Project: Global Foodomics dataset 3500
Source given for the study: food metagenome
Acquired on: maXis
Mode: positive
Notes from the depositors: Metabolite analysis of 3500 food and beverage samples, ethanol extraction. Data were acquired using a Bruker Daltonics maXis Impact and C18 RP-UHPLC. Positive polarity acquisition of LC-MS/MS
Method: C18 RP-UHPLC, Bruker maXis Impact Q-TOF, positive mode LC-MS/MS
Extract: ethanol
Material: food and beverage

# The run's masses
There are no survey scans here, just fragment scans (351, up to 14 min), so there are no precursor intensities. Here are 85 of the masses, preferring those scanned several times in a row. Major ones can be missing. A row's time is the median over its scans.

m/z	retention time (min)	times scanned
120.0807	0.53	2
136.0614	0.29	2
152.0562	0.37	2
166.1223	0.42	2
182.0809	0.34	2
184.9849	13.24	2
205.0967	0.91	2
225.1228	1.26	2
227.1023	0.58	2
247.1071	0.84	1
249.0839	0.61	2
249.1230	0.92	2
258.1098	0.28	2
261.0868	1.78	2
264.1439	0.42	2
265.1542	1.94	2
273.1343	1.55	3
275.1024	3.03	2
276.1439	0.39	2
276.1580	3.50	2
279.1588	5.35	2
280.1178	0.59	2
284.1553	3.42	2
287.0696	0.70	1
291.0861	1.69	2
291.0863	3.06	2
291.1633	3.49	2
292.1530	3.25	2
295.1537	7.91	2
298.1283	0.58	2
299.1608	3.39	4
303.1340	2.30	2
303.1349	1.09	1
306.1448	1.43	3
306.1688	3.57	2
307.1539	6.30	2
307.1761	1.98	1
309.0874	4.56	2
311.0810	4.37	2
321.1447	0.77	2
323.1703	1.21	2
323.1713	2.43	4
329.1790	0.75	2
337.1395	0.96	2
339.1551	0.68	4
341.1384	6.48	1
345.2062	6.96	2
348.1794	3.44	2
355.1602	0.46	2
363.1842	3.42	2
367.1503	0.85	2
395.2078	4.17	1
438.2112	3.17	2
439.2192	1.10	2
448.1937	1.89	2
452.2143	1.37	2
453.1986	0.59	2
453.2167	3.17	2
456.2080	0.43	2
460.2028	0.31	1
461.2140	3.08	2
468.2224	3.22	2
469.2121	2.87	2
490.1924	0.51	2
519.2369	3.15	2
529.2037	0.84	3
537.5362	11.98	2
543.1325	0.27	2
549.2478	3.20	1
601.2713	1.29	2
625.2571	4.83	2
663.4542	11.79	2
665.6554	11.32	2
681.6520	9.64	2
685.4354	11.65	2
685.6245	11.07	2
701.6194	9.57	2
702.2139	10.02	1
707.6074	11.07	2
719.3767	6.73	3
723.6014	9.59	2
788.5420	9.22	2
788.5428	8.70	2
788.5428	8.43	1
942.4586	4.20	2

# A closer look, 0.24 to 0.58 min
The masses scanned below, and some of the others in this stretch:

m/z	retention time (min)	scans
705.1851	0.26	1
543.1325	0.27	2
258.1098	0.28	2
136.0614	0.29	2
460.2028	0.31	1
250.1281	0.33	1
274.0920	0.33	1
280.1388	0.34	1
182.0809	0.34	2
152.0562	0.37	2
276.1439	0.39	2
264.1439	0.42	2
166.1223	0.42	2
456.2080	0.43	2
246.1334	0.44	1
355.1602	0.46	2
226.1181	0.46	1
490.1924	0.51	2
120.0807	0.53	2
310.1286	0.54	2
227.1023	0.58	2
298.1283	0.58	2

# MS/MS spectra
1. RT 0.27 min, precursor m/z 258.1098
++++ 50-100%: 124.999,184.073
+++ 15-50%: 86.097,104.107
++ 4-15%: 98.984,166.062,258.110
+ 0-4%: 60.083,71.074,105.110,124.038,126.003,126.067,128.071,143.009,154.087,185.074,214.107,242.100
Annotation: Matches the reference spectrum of Glycero-3-phosphocholine. Formula C8H20NO6P, ion [M+H]+, structure C(O)C(O)COP(=O)([O-])OCC[N+](C)(C)C. Regioisomers cannot be ruled out by MS2. Belongs to Glycerophospholipids.
Peak formulas, by exact mass:
86.097 C5H12N+
98.984 H4O4P+
104.107 C5H14NO+ choline
124.999 C2H6O4P+
166.062 C5H13NO3P+ (piece *P(=O)([O-])OCC[N+](C)(C)C)
184.073 C5H15NO4P+ phosphocholine head group
258.110 C8H21NO6P+ (precursor)

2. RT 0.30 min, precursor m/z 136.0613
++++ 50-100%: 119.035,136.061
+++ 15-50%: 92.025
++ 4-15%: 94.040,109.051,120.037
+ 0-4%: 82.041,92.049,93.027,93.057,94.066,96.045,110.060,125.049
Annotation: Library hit: Adenine; C5H5N5; [M+H]+; Nc1ncnc2[nH]cnc12. No standard was run, so an isomer is possible. (Organoheterocyclic compounds > Imidazopyrimidines).
Peak formulas, by exact mass:
82.041 C3H4N3+
92.025 C4H2N3+
94.040 C4H4N3+
109.051 C4H5N4+
119.035 C5H3N4+
136.061 C5H6N5+ (precursor)

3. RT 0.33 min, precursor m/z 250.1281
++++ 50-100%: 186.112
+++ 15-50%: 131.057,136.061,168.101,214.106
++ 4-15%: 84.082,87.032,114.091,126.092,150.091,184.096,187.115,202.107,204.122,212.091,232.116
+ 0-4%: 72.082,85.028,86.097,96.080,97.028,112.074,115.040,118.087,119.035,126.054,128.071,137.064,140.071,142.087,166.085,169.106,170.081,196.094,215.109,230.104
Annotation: Ion C10H20NO6+, likely [M+H]+ of C10H19NO6; structure open. Class: Carboxylic acids and derivatives.
Peak formulas, by exact mass:
114.091 C6H12NO+
126.092 C7H12NO+
150.091 C9H12NO+
168.101 C9H14NO2+
184.096 C9H14NO3+
186.112 C9H16NO3+
202.107 C9H16NO4+
204.122 C9H18NO4+
214.106 C10H16NO4+
Ranked candidates for C10H19NO6 [M+H]+:
0.30 CC(C)C(NCC(=O)C(O)C(O)CO)C(=O)O
0.08 O=C(O)CCCCNCC1(O)OCC(O)C1O
0.62 none of these

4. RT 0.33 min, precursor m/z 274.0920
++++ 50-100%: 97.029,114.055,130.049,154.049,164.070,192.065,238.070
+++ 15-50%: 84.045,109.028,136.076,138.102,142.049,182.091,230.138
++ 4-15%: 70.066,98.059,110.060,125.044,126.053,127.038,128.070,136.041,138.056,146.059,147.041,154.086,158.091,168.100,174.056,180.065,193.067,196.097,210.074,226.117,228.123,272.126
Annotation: Ion C11H16NO7+, likely [M+H]+ of C11H15NO7; structure open. Class: Carboxylic acids and derivatives.
Peak formulas, by exact mass:
84.045 C4H6NO+
97.029 C5H5O2+
98.059 C5H8NO+
109.028 C6H5O2+
110.060 C6H8NO+
114.055 C5H8NO2+
125.044 C3H9O5+
127.038 C6H7O3+
128.070 C6H10NO2+
130.049 C5H8NO3+
136.076 C8H10NO+
138.056 C7H8NO2+
142.049 C6H8NO3+
146.059 C9H8NO+
154.049 C7H8NO3+
154.086 C8H12NO2+
164.070 C9H10NO2+
174.056 C10H8NO2+
180.065 C9H10NO3+
192.065 C10H10NO3+
196.097 C10H14NO3+
238.070 C11H12NO5+
Ranked candidates for C11H17NO8 [M+H-H2O]+:
0.08 O=C(O)C1CCC(=O)N1CC1(O)OCC(O)C(O)C1O
0.07 N-Fructosyl pyroglutamate, O=C(O)C1CCC(=O)N1CC1(O)OC(CO)C(O)C1O
0.85 none of these

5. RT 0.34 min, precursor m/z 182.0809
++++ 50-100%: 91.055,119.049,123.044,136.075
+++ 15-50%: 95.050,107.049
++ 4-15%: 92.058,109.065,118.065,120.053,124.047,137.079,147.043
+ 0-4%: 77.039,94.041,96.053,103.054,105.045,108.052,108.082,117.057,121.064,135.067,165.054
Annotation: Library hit: Tyrosine; C9H11NO3; [M+H]+; NC(Cc1ccc(O)cc1)C(=O)O. (Organic acids and derivatives > Carboxylic acids and derivatives).
Peak formulas, by exact mass:
77.039 C6H5+ phenyl
91.055 C7H7+ benzyl/tropylium
95.050 C6H7O+ (piece *c1ccc(O)cc1)
103.054 C8H7+
107.049 C7H7O+ hydroxybenzyl
109.065 C7H9O+ (piece *Cc1ccc(O)cc1)
118.065 C8H8N+
119.049 C8H7O+
121.064 C8H9O+
123.044 C7H7O2+
136.075 C8H10NO+ tyrosine immonium
147.043 C9H7O2+
165.054 C9H9O3+

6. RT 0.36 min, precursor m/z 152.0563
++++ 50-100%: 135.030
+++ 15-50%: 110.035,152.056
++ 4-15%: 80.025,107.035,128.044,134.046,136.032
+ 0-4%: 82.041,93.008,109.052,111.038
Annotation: C5H5N5O, seen as [M+H]+. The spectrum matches guanine, Nc1nc(O)c2[nH]cnc2n1 (MSI level 2). The spectrum does not separate it from Isoguanine (Nc1nc(=O)[nH]c2nc[nH]c12).
Peak formulas, by exact mass:
110.035 C4H4N3O+
134.046 C5H4N5+
135.030 C5H3N4O+
152.056 C5H6N5O+ (precursor)

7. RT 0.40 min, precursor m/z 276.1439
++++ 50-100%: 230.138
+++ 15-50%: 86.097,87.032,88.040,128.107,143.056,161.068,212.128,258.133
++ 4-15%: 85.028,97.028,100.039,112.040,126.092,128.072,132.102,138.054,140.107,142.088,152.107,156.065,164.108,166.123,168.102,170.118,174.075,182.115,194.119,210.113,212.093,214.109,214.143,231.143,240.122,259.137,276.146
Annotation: Ion formula C12H22NO6+; adduct and structure open. Class: Carboxylic acids and derivatives.
Peak formulas, by exact mass:
85.028 C4H5O2+
86.097 C5H12N+
88.040 C3H6NO2+
97.028 C5H5O2+
100.039 C4H6NO2+
112.040 C5H6NO2+
126.092 C7H12NO+
128.107 C7H14NO+
132.102 C6H14NO2+
138.054 C7H8NO2+
140.107 C8H14NO+
152.107 C9H14NO+
156.065 C7H10NO3+
164.108 C10H14NO+
166.123 C10H16NO+
168.102 C9H14NO2+
170.118 C9H16NO2+
174.075 C7H12NO4+
210.113 C11H16NO3+
212.128 C11H18NO3+
214.143 C11H20NO3+
230.138 C11H20NO4+
240.122 C12H18NO4+
258.133 C12H20NO5+
276.146 C12H22NO6+ (precursor)

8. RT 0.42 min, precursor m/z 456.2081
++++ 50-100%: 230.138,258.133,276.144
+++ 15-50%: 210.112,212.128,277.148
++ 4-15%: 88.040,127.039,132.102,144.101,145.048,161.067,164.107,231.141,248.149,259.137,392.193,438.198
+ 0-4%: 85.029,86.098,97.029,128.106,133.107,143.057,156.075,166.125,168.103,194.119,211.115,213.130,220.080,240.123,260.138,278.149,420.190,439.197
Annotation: Ion C18H34NO12+, likely [M+H]+ of C18H33NO12; structure open.
Peak formulas, by exact mass:
88.040 C3H6NO2+
127.039 C6H7O3+
132.102 C6H14NO2+
144.101 C7H14NO2+
145.048 C6H9O4+
164.107 C10H14NO+
210.112 C11H16NO3+
212.128 C11H18NO3+
230.138 C11H20NO4+
248.149 C11H22NO5+
258.133 C12H20NO5+
276.144 C12H22NO6+
392.193 C17H30NO9+
438.198 C18H32NO11+
Ranked candidates for C18H33NO12 [M+H]+:
0.23 CC(C)CC(NCC1(O)OCC(O)C(OC2OC(CO)C(O)C(O)C2O)C1O)C(=O)O
0.13 CC(C)CC(NCC1(O)OC(CO)C(OC2OC(CO)C(O)C(O)C2O)C1O)C(=O)O
0.64 none of these

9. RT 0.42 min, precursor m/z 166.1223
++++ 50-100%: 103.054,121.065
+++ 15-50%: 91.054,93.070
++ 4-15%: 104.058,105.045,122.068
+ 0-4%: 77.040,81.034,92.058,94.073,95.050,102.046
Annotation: Ion formula C10H16NO+; adduct and structure open.
Peak formulas, by exact mass:
91.054 C7H7+
93.070 C7H9+
103.054 C8H7+
121.065 C8H9O+

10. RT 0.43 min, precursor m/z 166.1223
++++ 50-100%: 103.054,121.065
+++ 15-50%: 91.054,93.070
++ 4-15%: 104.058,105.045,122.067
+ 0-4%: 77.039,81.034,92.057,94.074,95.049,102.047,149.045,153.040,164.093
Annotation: Ion formula C10H16NO+; adduct and structure open.
Peak formulas, by exact mass:
91.054 C7H7+
93.070 C7H9+
103.054 C8H7+
121.065 C8H9O+

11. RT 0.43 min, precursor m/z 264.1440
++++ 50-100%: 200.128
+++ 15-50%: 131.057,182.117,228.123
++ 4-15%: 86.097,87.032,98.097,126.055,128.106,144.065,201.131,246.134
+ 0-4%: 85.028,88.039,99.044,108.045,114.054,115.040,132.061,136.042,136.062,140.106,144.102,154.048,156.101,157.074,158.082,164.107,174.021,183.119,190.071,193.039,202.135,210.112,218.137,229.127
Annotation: Ion C11H22NO6+, likely [M+H]+ of C11H21NO6; structure open. Class: Carboxylic acids and derivatives.
Peak formulas, by exact mass:
86.097 C5H12N+
98.097 C6H12N+
126.055 C6H8NO2+
128.106 C7H14NO+
144.065 C6H10NO3+
182.117 C10H16NO2+
200.128 C10H18NO3+
228.123 C11H18NO4+
246.134 C11H20NO5+
Ranked candidates for C11H21NO6 [M+H]+:
0.19 CC(C)CC(NCC(=O)C(O)C(O)CO)C(=O)O
0.16 CC(C)CC(NCC1(O)OCC(O)C1O)C(=O)O (in silico)
0.65 none of these

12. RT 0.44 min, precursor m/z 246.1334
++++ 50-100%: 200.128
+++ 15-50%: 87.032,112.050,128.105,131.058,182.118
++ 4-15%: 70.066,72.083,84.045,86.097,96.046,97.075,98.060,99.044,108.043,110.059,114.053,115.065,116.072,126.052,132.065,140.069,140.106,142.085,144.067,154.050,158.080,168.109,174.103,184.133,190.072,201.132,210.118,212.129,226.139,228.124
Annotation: Appears at about the same time as scan 11, and together they fit one molecule, C11H21NO6, as [M+H]+ there and [M+H-H2O]+ here. That would make the ion C11H20NO5+.
Peak formulas, by exact mass:
84.045 C4H6NO+
86.097 C5H12N+
98.060 C5H8NO+
99.044 C5H7O2+
110.059 C6H8NO+
132.065 C5H10NO3+
140.106 C8H14NO+
142.085 C7H12NO2+
182.118 C10H16NO2+
184.133 C10H18NO2+
200.128 C10H18NO3+
228.124 C11H18NO4+
Ranked candidates for C11H19NO5 [M+H]+:
0.11 CC(C)CC(C(=O)O)N1CC(O)CC1C(=O)O
0.89 none of these

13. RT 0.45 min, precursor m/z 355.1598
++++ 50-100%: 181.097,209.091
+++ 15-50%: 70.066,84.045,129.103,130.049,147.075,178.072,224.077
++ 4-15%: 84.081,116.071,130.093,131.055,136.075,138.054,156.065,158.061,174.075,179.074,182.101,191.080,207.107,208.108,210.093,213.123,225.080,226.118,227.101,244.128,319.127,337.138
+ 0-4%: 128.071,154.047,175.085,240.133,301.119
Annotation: Ion C15H23N4O6+, likely [M+H]+ of C15H22N4O6; structure open.
Peak formulas, by exact mass:
84.045 C4H6NO+
84.081 C5H10N+
116.071 C5H10NO2+
129.103 C6H13N2O+
130.049 C5H8NO3+
136.075 C8H10NO+
138.054 C7H8NO2+
147.075 C5H11N2O3+
156.065 C7H10NO3+
158.061 C10H8NO+
174.075 C7H12NO4+
181.097 C9H13N2O2+
191.080 C10H11N2O2+
208.108 C10H14N3O2+
209.091 C10H13N2O3+
213.123 C10H17N2O3+
224.077 C10H12N2O4+•
226.118 C10H16N3O3+
227.101 C10H15N2O4+
244.128 C10H18N3O4+
Ranked candidates:
0.19 NC(=O)CCC(NC(=O)C1CCCN1C(=O)C1CCC(=O)N1)C(=O)O as [M+H]+ (in silico)
0.09 Glu-Pro-Gln, NC(=O)CCC(NC(=O)C1CCCN1C(=O)C(N)CCC(=O)O)C(=O)O as [M+H-H2O]+
0.72 none of these

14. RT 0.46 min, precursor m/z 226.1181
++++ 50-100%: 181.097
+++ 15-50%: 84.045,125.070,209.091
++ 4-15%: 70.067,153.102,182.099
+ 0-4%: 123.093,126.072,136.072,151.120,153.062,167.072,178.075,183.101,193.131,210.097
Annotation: Ion C10H16N3O3+, likely [M+H]+ of C10H15N3O3; structure open. Class: Carboxylic acids and derivatives.
Peak formulas, by exact mass:
84.045 C4H6NO+
125.070 C6H9N2O+
153.102 C8H13N2O+
181.097 C9H13N2O2+
209.091 C10H13N2O3+
Ranked candidates:
0.17 NC(=O)CCC1NC(=O)C2CCCN2C1=O as [M+H]+ (in silico)
0.06 NC(=O)C1CCC(=O)N2CCCC2C(=O)N1 as [M+H]+
0.03 1,7-diazatricyclo[7.3.0.03,7]dodecane-2,6,8-trione, O=C1C2CCC(=O)N2C(=O)C2CCCN12 as [M+NH4]+
0.74 none of these

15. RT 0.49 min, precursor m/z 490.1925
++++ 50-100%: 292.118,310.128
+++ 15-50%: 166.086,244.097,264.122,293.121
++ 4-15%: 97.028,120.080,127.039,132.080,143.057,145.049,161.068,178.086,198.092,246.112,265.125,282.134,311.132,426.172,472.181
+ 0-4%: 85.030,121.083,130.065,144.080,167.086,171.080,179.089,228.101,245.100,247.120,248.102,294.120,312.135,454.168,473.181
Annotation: Ion C21H32NO12+, likely [M+H]+ of C21H31NO12; structure open. Class: Carboxylic acids and derivatives.
Peak formulas, by exact mass:
97.028 C5H5O2+
120.080 C8H10N+
127.039 C6H7O3+
132.080 C9H10N+
145.049 C6H9O4+
166.086 C9H12NO2+
178.086 C10H12NO2+
244.097 C14H14NO3+
246.112 C14H16NO3+
264.122 C14H18NO4+
282.134 C14H20NO5+
292.118 C15H18NO5+
310.128 C15H20NO6+
472.181 C21H30NO11+
Ranked candidates for C21H31NO12 [M+H]+:
0.24 O=C(O)C(Cc1ccccc1)NCC1(O)OCC(O)C(OC2OC(CO)C(O)C(O)C2O)C1O
0.06 O=C(O)C(Cc1ccccc1)NCC1(O)OC(CO)C(OC2OC(CO)C(O)C(O)C2O)C1O (in silico)
0.70 none of these

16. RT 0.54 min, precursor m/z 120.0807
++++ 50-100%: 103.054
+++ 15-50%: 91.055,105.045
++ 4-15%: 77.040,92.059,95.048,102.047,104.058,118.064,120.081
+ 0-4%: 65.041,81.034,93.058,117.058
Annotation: Ion formula C8H10N+; adduct and structure open. May be an in-source fragment.
Peak formulas, by exact mass:
91.055 C7H7+
103.054 C8H7+
120.081 C8H10N+ (precursor)

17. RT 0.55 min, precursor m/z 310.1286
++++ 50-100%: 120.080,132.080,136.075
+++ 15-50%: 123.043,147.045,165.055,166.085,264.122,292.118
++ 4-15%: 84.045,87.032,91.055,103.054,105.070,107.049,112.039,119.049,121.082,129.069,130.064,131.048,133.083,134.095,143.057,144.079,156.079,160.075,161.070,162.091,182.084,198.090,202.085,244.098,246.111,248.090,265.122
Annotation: Ion formula C15H20NO6+; adduct and structure open. Class: Carboxylic acids and derivatives.
Peak formulas, by exact mass:
84.045 C4H6NO+
91.055 C7H7+
103.054 C8H7+
105.070 C8H9+
107.049 C7H7O+
112.039 C5H6NO2+
119.049 C8H7O+
120.080 C8H10N+
123.043 C7H7O2+
129.069 C10H9+
130.064 C9H8N+
132.080 C9H10N+
134.095 C9H12N+
136.075 C8H10NO+
147.045 C9H7O2+
160.075 C10H10NO+
162.091 C10H12NO+
165.055 C9H9O3+
166.085 C9H12NO2+
198.090 C13H12NO+
202.085 C12H12NO2+
246.111 C14H16NO3+
248.090 C13H14NO4+
264.122 C14H18NO4+
292.118 C15H18NO5+

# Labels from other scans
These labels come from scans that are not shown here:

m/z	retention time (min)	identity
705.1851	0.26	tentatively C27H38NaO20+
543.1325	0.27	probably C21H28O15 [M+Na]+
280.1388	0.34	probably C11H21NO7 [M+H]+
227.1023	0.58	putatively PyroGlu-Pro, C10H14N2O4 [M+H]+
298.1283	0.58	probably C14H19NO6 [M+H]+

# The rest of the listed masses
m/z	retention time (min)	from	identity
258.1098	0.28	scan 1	putatively Glycero-3-phosphocholine, C8H20NO6P [M+H]+
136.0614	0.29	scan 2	putatively Adenine, C5H5N5 [M+H]+
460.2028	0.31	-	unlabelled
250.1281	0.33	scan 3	probably C10H19NO6 [M+H]+
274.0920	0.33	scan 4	probably C11H15NO7 [M+H]+
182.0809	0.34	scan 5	putatively Tyrosine, C9H11NO3 [M+H]+
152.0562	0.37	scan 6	putatively guanine or an isomer, C5H5N5O [M+H]+
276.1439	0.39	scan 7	C12H22NO6+
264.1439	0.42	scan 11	probably C11H21NO6 [M+H]+
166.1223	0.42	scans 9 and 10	C10H16NO+
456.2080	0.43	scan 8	probably C18H33NO12 [M+H]+
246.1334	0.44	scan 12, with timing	probably [M+H-H2O]+ of the molecule that gives 264.1439 (C11H21NO6)
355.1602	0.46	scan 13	probably C15H22N4O6 [M+H]+
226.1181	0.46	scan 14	probably C10H15N3O3 [M+H]+
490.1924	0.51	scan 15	probably C21H31NO12 [M+H]+
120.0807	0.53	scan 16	C8H10N+
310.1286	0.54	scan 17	C15H20NO6+

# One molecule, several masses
- At 0.42 min, 2 masses probably come from one molecule, C11H21NO6: 264.1439 [M+H]+ and 246.1334 [M+H-H2O]+.